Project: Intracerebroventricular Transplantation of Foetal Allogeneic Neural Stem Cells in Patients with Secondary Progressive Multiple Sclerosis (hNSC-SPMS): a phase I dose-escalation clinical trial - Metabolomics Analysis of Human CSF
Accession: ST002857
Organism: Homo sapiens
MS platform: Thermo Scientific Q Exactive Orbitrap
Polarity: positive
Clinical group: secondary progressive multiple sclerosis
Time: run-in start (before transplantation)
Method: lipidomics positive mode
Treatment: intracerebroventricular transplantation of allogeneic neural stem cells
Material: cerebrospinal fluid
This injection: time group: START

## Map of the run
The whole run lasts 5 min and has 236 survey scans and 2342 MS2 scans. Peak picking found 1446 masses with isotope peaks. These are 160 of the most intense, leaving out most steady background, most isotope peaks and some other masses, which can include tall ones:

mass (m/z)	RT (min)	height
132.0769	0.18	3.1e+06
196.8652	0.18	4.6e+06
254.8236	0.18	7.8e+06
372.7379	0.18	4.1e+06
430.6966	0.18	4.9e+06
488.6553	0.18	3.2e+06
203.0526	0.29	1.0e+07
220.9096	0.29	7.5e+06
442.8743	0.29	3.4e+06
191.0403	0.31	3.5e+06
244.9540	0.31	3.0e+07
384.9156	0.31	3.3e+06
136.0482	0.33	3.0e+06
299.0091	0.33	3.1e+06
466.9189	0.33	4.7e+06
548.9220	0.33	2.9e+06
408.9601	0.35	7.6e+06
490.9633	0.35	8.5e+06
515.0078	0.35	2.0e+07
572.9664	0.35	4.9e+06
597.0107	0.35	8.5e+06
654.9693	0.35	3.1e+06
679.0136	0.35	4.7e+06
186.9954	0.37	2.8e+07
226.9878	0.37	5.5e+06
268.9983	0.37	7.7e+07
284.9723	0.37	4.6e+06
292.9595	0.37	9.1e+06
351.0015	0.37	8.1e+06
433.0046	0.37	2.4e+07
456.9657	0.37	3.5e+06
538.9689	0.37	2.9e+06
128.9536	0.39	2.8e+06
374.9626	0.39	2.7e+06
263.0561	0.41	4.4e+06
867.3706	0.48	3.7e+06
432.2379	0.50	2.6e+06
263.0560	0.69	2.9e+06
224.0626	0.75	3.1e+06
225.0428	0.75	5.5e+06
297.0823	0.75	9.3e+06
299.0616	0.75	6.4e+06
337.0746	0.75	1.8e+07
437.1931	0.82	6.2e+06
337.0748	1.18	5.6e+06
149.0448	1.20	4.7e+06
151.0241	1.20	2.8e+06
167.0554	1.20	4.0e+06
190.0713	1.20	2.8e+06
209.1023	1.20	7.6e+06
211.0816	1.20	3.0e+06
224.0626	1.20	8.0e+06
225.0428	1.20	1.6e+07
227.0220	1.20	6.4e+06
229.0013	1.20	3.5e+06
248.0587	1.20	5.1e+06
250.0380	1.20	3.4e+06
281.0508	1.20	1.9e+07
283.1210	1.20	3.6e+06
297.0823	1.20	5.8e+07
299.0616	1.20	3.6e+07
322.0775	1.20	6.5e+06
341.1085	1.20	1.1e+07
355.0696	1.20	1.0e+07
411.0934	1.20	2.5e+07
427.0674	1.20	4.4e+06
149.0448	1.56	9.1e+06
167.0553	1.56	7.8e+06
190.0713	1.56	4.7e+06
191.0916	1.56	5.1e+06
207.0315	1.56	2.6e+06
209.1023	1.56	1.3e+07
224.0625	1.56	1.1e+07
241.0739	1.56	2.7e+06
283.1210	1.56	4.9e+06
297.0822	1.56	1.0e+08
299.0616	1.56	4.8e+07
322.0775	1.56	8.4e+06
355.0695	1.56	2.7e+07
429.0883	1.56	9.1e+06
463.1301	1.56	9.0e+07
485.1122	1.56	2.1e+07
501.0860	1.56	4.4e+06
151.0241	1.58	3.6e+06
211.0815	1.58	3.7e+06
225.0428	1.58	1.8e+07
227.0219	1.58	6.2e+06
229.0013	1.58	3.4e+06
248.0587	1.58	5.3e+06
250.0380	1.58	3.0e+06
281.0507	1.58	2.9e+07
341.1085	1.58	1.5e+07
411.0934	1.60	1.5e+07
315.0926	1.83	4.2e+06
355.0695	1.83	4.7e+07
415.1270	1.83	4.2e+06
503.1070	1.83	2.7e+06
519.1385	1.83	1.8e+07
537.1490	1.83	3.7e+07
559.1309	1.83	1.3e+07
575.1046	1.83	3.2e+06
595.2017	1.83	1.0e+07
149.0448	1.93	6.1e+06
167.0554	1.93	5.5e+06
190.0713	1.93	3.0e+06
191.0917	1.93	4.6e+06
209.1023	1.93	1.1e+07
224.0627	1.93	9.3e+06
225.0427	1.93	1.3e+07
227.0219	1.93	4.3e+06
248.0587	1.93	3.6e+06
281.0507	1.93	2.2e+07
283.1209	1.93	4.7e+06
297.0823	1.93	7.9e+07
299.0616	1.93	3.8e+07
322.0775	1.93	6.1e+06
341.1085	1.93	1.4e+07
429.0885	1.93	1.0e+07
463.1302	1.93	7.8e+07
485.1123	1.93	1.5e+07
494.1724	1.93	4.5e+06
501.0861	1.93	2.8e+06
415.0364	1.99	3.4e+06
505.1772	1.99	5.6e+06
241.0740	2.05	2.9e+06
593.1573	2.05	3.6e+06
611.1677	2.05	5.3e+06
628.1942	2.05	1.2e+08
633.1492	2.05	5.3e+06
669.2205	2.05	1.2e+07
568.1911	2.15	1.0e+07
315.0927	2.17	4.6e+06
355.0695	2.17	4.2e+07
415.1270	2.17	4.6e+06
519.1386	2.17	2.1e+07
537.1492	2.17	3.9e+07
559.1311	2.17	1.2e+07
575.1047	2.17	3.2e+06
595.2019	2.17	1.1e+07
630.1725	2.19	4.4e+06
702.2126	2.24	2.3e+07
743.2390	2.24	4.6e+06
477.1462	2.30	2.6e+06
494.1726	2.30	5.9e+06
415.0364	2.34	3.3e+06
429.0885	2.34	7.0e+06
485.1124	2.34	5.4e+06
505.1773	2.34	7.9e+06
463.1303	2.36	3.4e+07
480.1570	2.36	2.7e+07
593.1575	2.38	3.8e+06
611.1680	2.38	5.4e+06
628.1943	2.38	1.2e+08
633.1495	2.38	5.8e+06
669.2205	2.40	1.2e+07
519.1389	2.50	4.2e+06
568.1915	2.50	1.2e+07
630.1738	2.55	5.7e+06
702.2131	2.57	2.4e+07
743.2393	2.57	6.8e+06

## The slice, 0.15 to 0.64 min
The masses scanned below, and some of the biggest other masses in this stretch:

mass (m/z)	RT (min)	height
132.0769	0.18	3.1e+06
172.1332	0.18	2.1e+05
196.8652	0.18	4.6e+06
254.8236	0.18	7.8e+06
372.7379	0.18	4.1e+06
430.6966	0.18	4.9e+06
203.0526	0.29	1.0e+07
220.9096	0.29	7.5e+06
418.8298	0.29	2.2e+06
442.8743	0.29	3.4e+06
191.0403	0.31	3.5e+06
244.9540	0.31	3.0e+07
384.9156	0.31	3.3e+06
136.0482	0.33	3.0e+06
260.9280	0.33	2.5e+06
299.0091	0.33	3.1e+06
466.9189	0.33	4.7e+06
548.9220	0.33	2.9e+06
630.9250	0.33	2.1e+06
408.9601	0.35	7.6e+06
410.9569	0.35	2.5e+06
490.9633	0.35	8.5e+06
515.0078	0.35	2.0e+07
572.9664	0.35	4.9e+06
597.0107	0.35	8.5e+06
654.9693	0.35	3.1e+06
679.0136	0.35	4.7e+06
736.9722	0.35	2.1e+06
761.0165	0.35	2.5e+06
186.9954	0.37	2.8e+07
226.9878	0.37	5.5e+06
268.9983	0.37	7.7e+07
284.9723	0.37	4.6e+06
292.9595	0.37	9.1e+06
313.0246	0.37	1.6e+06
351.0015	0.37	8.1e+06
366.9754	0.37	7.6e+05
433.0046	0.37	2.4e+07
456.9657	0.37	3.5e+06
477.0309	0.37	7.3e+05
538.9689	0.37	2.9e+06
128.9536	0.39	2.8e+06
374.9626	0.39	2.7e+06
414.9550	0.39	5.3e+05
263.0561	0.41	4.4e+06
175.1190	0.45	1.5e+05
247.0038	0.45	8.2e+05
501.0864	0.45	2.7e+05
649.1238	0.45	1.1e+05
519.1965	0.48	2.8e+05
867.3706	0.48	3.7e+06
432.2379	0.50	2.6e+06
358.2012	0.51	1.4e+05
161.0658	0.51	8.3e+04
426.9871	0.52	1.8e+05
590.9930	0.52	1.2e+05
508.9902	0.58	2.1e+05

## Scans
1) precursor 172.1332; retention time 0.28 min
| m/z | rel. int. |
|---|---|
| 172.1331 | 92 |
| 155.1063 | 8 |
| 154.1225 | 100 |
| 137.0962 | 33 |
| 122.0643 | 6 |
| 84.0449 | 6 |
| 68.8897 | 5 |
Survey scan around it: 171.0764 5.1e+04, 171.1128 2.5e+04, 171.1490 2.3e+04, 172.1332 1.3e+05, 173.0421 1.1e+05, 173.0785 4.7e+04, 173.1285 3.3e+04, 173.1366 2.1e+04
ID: [M+H]+ of C9H17NO2, probably gabapentin, NCC1(CC(=O)O)CCCCC1. (p = 0.86). Class: Carboxylic acids and derivatives.
Annotated peaks:
- 172.1331: C9H18NO2+ (precursor)
- 155.1063: C9H15O2+ (NH3 lost)
- 154.1225: C9H16NO+ (H2O lost)
- 137.0962: C9H13O+ (H2O + NH3 lost)
- 84.0449: C4H6NO+ (C5H12O lost)
Possible structures for C9H17NO2 [M+H]+ (probability):
- gabapentin, NCC1(CC(=O)O)CCCCC1: 86%
- not listed: 14%

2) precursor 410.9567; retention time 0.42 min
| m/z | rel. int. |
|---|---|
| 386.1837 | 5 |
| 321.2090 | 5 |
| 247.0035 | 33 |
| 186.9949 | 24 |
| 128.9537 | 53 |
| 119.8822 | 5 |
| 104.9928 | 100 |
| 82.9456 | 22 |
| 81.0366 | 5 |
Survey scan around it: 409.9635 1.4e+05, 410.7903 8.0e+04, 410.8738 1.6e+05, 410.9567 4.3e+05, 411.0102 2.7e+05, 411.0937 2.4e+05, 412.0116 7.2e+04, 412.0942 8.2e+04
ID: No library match. Formula candidates: C9H9N4O9P2S+, score 0.26. The spectrum may be mixed.

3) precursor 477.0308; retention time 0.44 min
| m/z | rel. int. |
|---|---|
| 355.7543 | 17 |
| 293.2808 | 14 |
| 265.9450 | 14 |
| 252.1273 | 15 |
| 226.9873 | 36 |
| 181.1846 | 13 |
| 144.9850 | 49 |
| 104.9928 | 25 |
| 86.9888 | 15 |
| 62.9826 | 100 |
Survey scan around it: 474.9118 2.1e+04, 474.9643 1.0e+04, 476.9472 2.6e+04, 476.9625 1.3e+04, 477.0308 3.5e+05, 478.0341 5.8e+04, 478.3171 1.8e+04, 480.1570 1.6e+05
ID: Likely inorganic or metal-containing ion. (p = 0.80)

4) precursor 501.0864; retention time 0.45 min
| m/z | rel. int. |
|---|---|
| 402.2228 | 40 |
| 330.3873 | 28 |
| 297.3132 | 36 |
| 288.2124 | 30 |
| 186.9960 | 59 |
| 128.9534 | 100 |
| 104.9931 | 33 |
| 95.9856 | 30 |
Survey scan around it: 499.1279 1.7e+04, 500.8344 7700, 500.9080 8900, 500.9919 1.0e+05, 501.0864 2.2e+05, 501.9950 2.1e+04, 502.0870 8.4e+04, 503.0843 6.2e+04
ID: Tentative composition C23H21F3KN2O3S+. This ion alone may not settle the call. (p = 0.87).
Annotated peaks:
- 95.9856: C2H3KNO+

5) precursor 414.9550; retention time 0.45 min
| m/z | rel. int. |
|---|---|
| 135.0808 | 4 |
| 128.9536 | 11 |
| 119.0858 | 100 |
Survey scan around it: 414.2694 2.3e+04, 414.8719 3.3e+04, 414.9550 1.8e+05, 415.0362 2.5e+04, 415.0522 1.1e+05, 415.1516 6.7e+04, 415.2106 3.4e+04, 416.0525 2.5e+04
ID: Likely inorganic or metal-containing ion. This scan alone may not settle the call. (p = 0.78) The spectrum may be mixed.

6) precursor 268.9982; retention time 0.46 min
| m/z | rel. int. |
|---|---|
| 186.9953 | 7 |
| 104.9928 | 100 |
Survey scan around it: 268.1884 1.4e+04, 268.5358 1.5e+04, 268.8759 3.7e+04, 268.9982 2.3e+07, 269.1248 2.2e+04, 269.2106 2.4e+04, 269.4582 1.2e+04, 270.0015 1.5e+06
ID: Likely salt cluster ion: C6H9O6Na4+. (p = 0.97)

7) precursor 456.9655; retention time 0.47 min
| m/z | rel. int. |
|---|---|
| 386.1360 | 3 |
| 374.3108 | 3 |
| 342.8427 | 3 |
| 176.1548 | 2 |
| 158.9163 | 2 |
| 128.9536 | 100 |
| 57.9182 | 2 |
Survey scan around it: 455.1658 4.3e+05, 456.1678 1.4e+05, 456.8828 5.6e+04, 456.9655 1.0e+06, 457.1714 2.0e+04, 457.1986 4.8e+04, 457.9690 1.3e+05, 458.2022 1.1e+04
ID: Likely inorganic or metal-containing ion. (p = 0.65)

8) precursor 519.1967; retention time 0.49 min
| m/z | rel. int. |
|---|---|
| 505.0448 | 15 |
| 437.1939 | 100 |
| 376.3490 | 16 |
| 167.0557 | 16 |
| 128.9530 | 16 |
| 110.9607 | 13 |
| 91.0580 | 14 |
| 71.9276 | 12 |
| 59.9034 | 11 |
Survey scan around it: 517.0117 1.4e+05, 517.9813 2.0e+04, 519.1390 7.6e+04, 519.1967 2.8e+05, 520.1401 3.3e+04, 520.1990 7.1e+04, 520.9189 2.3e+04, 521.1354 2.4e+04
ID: Likely siloxane background ion. This scan alone may not settle the call. (p = 0.93)

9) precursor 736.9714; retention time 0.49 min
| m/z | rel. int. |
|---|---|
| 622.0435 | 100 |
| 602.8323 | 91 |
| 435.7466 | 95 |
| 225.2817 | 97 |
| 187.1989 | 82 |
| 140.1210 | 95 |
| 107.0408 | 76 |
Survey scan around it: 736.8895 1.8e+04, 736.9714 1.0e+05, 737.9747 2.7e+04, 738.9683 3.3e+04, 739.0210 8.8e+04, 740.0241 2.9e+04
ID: Likely salt cluster ion: C16H24O16ClNa10+. This scan alone may not settle the call. (p = 0.78)

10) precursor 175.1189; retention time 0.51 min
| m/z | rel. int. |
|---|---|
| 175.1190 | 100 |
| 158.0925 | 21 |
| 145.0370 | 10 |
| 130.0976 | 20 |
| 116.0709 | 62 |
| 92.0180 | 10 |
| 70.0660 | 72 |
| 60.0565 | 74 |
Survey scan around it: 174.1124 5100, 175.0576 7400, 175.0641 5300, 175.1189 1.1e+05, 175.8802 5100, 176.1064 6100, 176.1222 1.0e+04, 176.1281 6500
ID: [M+H]+ of C6H14N4O2; best candidate, uncertain: Arginine, NC(N)=NCCCC(N)C(=O)O. (p = 0.68). Class: Carboxylic acids and derivatives.
Annotated peaks:
- 175.1190: C6H15N4O2+ (precursor)
- 158.0925: C6H12N3O2+ (NH3 lost)
- 130.0976: C5H12N3O+ (CH3NO lost)
- 116.0709: C5H10NO2+ (CH5N3 lost)
- 70.0660: C4H8N+
Possible structures for C6H14N4O2 [M+H]+ (probability):
- Arginine, NC(N)=NCCCC(N)C(=O)O: 68%
- not listed: 32%

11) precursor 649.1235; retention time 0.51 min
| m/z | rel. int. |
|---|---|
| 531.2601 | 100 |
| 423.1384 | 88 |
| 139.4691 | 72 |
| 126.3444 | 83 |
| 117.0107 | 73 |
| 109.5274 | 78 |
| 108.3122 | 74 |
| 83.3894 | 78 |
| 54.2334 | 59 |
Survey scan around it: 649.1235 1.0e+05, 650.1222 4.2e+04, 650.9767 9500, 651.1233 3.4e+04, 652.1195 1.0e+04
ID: Likely inorganic or metal-containing ion. This scan alone may not settle the call. (p = 0.78)

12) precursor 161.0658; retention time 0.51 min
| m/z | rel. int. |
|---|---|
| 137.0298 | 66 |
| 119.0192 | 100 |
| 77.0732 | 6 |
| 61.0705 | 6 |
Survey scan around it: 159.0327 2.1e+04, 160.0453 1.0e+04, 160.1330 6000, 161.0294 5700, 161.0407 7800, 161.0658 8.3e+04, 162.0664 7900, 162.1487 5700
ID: Likely magnesium adduct ion: MgC5H13O4+. This scan alone may not settle the call. (p = 0.79)

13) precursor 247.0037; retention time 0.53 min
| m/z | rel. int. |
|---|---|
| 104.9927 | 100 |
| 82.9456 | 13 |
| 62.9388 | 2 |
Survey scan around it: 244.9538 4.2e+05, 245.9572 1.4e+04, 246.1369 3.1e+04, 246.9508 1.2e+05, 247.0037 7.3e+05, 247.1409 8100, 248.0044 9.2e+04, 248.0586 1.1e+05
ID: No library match. Formula candidates: C5H12O7PS+, score 0.09.

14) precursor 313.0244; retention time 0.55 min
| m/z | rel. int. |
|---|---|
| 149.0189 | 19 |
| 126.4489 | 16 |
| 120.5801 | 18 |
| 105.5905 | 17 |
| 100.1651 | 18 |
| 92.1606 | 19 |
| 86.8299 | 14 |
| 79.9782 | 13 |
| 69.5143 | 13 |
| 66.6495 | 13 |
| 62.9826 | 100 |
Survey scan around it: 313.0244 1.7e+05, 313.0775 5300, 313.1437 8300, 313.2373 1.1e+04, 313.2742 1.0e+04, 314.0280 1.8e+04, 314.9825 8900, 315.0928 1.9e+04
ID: Likely inorganic or metal-containing ion. This scan alone may not settle the call. (p = 0.78)

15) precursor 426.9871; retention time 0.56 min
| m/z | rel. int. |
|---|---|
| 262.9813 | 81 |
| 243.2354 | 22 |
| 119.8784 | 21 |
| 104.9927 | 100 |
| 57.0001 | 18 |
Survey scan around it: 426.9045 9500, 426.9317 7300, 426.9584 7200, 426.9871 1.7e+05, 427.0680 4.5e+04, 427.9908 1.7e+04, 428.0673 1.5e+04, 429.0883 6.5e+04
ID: Likely inorganic or metal-containing ion. This scan alone may not settle the call. (p = 0.78)

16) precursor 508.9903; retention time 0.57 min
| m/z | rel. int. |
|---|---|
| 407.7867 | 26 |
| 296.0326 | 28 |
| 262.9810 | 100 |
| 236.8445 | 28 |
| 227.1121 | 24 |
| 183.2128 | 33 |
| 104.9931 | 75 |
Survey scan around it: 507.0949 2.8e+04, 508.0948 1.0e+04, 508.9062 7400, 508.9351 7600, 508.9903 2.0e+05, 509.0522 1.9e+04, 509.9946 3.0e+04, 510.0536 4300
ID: Likely inorganic or metal-containing ion. This scan alone may not settle the call. (p = 0.78)

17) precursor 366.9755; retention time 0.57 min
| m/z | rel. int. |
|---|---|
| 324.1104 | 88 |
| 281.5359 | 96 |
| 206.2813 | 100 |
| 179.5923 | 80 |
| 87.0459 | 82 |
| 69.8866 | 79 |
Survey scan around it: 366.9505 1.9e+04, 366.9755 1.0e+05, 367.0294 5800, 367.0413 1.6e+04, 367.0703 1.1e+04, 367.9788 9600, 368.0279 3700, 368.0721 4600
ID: Likely inorganic or metal-containing ion. This scan alone may not settle the call. (p = 0.78)

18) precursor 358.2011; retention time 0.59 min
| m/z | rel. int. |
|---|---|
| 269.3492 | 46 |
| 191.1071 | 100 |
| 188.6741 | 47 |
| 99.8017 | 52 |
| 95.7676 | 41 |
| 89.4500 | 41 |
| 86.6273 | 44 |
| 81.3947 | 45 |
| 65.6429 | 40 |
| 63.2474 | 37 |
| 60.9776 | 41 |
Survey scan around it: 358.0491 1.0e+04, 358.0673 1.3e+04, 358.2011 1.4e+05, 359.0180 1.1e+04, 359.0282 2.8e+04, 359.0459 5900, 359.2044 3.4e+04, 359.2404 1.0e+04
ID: Ion formula C21H28NO4+; adduct and structure open. This scan alone may not settle the call. Some main peaks are unassigned, so the spectrum may be mixed.

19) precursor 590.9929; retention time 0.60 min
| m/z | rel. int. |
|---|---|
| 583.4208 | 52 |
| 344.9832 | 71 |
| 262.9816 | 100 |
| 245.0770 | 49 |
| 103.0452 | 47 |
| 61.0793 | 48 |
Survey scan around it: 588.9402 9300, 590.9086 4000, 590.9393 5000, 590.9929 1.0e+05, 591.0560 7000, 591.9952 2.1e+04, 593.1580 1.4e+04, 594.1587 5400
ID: Likely inorganic or metal-containing ion. This scan alone may not settle the call. (p = 0.78)

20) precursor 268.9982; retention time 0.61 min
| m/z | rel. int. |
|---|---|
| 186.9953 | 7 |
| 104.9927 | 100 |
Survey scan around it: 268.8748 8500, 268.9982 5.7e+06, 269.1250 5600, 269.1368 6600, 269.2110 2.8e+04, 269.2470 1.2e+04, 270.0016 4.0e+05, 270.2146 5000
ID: Likely salt cluster ion: C6H9O6Na4+. (p = 0.97)

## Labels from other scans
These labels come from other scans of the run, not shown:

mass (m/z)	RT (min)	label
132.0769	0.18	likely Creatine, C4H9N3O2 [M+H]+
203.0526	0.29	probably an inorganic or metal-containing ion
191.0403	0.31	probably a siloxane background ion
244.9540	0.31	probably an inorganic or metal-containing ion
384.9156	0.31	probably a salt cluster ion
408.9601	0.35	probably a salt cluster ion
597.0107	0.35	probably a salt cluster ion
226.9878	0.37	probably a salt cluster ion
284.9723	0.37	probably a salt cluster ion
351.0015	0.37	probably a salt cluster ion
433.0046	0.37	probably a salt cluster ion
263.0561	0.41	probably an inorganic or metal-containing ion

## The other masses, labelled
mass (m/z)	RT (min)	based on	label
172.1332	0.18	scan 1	likely gabapentin, C9H17NO2 [M+H]+
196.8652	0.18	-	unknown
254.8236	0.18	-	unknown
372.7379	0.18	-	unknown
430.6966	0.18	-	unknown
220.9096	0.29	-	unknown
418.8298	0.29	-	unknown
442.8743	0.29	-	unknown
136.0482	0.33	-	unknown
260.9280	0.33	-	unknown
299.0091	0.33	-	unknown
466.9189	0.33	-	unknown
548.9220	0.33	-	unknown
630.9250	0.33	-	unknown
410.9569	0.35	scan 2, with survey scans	probably an isotope peak of 408.9601
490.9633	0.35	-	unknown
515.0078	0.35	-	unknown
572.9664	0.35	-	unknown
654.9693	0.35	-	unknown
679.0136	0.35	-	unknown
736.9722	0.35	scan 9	probably a salt cluster ion
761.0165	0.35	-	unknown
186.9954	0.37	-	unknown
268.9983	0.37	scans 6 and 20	probably a salt cluster ion
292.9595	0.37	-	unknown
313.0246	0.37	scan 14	probably an inorganic or metal-containing ion
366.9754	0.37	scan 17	probably an inorganic or metal-containing ion
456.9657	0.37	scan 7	probably an inorganic or metal-containing ion
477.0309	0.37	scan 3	probably an inorganic or metal-containing ion
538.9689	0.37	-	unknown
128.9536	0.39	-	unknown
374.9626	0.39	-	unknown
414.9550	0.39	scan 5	probably an inorganic or metal-containing ion
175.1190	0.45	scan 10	tentatively Arginine, C6H14N4O2 [M+H]+
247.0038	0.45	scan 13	unknown
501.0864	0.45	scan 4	tentatively C23H21F3KN2O3S+
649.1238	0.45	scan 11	probably an inorganic or metal-containing ion
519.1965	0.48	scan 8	probably a siloxane background ion
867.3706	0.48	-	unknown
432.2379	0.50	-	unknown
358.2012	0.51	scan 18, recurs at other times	probably C21H28NO4+ (the spectrum may be mixed) (perhaps background, or a peak's tail)
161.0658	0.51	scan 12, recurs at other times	probably a magnesium adduct ion (perhaps background, or a peak's tail)
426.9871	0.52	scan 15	probably an inorganic or metal-containing ion
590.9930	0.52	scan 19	probably an inorganic or metal-containing ion
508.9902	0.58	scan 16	probably an inorganic or metal-containing ion